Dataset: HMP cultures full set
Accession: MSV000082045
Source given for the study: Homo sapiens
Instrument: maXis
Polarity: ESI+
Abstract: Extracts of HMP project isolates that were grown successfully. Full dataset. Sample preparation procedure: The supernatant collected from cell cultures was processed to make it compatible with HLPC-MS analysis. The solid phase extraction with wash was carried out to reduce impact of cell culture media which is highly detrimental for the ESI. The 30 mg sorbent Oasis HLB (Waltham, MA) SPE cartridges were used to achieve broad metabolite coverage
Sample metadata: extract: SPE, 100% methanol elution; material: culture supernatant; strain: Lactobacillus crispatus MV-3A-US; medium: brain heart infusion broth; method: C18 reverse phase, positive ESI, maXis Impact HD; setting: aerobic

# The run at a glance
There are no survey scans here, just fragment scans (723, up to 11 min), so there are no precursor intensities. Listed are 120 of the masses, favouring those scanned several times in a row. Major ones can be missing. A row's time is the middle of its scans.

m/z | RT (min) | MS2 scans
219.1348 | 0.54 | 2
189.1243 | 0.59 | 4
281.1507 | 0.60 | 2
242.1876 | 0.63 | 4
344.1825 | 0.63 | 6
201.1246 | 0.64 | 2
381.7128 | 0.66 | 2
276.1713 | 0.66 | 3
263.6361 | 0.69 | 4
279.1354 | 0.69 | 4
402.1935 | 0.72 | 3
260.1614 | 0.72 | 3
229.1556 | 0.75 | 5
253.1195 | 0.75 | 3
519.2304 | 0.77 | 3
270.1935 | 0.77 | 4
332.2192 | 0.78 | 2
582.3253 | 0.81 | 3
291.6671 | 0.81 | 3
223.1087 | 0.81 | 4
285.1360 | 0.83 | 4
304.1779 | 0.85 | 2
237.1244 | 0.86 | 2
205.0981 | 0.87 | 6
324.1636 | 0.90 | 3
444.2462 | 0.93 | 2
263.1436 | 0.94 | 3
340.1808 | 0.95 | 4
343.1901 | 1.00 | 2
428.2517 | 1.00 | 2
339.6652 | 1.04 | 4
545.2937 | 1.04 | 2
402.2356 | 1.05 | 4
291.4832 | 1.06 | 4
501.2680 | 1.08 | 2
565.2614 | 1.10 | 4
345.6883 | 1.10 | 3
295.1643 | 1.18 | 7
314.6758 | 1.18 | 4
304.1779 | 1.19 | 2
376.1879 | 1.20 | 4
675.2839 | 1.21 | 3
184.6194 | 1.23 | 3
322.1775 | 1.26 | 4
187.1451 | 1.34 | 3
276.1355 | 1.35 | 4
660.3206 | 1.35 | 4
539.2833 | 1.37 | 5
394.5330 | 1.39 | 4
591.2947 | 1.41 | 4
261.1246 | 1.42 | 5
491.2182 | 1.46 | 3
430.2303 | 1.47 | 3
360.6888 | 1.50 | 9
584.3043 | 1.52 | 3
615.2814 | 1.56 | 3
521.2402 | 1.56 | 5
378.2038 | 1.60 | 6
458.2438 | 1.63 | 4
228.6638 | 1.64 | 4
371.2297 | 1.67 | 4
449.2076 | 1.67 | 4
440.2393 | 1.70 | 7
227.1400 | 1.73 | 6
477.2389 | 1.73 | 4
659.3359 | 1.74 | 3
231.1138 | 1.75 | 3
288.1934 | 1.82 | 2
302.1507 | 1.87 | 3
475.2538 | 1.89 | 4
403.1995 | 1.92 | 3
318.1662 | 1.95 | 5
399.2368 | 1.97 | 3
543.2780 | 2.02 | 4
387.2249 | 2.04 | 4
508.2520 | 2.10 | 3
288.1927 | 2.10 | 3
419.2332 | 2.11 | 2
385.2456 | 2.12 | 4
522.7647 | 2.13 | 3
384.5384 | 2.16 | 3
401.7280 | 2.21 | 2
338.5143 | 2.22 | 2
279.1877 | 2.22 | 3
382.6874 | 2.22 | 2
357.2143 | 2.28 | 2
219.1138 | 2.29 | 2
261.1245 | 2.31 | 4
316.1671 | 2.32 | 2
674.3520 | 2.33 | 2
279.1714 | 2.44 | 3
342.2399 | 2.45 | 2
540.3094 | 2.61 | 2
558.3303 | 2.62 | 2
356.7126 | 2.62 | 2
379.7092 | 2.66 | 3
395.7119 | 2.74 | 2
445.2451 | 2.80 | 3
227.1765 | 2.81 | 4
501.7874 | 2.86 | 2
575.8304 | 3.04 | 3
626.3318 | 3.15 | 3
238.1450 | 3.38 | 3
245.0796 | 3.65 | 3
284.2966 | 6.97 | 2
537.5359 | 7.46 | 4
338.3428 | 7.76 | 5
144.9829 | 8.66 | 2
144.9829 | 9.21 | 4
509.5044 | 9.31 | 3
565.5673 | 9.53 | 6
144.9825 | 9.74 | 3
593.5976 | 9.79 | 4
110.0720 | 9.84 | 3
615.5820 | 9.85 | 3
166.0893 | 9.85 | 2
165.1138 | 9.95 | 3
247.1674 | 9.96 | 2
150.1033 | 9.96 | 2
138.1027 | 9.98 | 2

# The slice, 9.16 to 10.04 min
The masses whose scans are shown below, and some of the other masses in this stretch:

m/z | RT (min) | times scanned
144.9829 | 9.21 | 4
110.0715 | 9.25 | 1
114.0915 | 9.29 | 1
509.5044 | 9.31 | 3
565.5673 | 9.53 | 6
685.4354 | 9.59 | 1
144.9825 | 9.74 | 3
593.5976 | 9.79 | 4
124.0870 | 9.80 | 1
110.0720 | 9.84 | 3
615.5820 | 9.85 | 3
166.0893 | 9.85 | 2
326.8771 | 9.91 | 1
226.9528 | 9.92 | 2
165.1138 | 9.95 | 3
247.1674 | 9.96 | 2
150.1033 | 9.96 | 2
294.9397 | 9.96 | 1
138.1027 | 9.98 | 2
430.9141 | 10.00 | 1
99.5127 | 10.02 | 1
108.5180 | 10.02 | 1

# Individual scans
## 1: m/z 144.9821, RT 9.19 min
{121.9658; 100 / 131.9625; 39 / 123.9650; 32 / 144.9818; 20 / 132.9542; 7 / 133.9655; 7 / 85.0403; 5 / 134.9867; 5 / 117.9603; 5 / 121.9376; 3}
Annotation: Reads as inorganic or metal-containing ion.

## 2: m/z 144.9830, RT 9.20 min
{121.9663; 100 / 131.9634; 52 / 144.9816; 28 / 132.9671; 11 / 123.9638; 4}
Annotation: Ion formula probably C5H2N2NaS+. A better scan would help confirm this. Some main peaks are unassigned, so the spectrum may be mixed.

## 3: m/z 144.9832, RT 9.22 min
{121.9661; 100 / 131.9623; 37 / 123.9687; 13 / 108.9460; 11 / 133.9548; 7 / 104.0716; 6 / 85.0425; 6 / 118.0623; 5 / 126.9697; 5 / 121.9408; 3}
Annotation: Reads as inorganic or metal-containing ion.

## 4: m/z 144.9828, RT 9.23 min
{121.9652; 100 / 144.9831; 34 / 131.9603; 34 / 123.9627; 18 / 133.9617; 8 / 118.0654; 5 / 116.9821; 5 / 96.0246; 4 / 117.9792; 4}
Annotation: Reads as inorganic or metal-containing ion.

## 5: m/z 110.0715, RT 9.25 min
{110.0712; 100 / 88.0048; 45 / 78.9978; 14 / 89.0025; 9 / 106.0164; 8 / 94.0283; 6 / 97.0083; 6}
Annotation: The ion is C5H8N3+. A better scan would help confirm this.

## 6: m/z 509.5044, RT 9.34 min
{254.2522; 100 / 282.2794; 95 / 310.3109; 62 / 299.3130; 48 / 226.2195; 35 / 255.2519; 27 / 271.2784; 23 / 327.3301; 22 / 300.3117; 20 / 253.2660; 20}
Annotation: The ion is C32H65N2O2+. A better scan would help confirm this. Some main peaks are unassigned, so the spectrum may be mixed.

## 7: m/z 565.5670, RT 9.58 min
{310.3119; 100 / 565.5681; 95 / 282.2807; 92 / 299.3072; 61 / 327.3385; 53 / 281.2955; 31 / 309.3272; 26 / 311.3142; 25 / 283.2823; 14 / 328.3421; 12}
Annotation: [M+H]+ of C36H72N2O2; probably N-[2-(hexadecanoylamino)ethyl]octadecanamide, CCCCCCCCCCCCCCCCCC(=O)NCCNC(=O)CCCCCCCCCCCCCCC or a near isomer.
Assigned peaks: m/z 281.2955 C18H37N2+ | m/z 282.2807 C18H36NO+ | m/z 299.3072 C18H39N2O+ | m/z 309.3272 C20H41N2+ | m/z 310.3119 C20H40NO+ | m/z 327.3385 C20H43N2O+ | m/z 565.5681 C36H73N2O2+ (precursor)

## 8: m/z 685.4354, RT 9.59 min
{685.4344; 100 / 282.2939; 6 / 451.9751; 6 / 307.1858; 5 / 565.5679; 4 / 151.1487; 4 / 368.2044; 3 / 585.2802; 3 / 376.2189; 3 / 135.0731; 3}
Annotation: Ion formula probably C42H63NaO4P+. A better scan would help confirm this.

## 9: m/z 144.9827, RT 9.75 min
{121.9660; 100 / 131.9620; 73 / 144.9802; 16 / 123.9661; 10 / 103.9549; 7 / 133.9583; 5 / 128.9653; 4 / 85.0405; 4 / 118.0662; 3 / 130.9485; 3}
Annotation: Reads as inorganic or metal-containing ion.

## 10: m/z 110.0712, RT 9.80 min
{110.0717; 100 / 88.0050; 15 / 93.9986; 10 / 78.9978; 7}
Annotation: Ion C5H8N3+, likely [M+H]+ of C5H7N3; structure open.

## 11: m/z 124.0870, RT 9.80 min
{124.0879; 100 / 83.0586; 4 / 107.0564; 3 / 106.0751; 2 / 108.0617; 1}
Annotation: The ion is C6H10N3+.

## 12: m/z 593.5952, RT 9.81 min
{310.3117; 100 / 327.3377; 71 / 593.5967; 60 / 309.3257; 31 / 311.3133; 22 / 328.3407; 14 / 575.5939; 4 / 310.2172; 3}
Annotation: [M+H]+ of C38H76N2O2; probably CCCCCCCCCCCCCCCCCC(=O)NCCNC(=O)CCCCCCCCCCCCCCCCC or a near isomer. Class: Fatty Acyls.
Assigned peaks: m/z 309.3257 C20H41N2+ | m/z 310.3117 C20H40NO+ | m/z 327.3377 C20H43N2O+

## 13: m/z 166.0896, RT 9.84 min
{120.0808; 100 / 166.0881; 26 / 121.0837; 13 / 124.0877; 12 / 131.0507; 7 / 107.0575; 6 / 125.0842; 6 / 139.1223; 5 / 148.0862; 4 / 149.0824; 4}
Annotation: Ion formula probably C6H16NO2S+. A better scan would help confirm this.

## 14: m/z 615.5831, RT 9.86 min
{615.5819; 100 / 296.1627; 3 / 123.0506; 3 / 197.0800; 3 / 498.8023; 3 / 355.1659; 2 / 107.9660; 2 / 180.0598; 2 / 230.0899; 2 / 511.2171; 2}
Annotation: Appears at about the same time as scan 12, and the two masses fit one molecule, C38H76N2O2, as [M+H]+ there and [M+Na]+ here. The ion is then C38H76N2NaO2+.

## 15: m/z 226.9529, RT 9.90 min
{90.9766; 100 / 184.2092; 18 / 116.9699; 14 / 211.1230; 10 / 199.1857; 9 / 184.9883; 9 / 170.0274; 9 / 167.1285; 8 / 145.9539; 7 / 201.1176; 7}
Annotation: Reads as salt cluster ion. A better scan would help confirm this.

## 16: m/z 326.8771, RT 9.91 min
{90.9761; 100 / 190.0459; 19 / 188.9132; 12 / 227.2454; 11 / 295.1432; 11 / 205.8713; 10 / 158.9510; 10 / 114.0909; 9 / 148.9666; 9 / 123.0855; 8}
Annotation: Likely salt cluster ion: C2H4O4Cl2F3Na3K+. A better scan would help confirm this.

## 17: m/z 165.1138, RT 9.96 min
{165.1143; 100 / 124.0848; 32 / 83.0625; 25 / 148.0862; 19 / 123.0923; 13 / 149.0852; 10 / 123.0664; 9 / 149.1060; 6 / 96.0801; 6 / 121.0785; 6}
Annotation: Ion formula probably C8H13N4+.

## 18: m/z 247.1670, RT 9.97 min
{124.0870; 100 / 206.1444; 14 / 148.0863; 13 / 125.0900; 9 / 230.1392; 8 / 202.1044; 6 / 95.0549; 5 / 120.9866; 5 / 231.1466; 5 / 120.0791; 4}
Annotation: Ion formula probably C12H19N6+. A better scan would help confirm this.
Assigned peaks: m/z 124.0870 C6H10N3+ | m/z 148.0863 C8H10N3+ (loss of C4H9N3) | m/z 230.1392 C12H16N5+ (loss of NH3)

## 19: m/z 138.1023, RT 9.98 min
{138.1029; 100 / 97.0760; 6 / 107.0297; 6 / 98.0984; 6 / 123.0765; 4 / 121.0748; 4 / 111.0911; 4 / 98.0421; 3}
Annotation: The ion is C7H12N3+.

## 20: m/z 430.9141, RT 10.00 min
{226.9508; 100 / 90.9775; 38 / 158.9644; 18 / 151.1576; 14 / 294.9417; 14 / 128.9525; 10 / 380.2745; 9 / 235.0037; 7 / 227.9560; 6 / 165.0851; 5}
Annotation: Reads as salt cluster ion.

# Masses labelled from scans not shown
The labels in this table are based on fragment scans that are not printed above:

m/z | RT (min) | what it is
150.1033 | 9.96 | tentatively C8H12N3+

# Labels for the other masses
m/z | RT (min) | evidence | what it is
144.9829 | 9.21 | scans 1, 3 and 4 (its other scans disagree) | probably an inorganic or metal-containing ion
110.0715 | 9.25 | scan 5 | probably C5H8N3+
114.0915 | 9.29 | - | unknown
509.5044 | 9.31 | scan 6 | probably C32H65N2O2+ (the spectrum may be mixed)
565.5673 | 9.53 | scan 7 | likely N-[2-(hexadecanoylamino)ethyl]octadecanamide or an isomer, C36H72N2O2 [M+H]+, usually a lab contaminant
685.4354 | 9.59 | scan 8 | tentatively C42H63NaO4P+
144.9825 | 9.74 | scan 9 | probably an inorganic or metal-containing ion
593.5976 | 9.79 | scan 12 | likely CCCCCCCCCCCCCCCCCC(=O)NCCNC(=O)CCCCCCCCCCCCCCCCC or an isomer, C38H76N2O2 [M+H]+, usually a lab contaminant
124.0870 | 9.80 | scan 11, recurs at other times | probably C6H10N3+ (perhaps background, or a peak's tail)
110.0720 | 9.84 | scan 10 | probably C5H7N3 [M+H]+
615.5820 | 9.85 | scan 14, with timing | probably [M+Na]+ of the molecule that gives 593.5976 (C38H76N2O2), usually a lab contaminant
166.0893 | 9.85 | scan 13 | tentatively C6H16NO2S+
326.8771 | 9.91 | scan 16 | probably a salt cluster ion
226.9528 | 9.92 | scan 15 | probably a salt cluster ion
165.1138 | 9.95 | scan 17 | tentatively C8H13N4+
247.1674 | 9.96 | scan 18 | tentatively C12H19N6+
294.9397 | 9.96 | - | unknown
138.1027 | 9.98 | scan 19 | probably C7H12N3+
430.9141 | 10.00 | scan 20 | probably a salt cluster ion
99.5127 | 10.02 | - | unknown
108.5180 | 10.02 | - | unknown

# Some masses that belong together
- At 9.79 min, 2 masses probably come from one molecule, likely CCCCCCCCCCCCCCCCCC(=O)NCCNC(=O)CCCCCCCCCCCCCCCCC or an isomer (C38H76N2O2), usually a lab contaminant: 593.5976 [M+H]+ and 615.5820 [M+Na]+.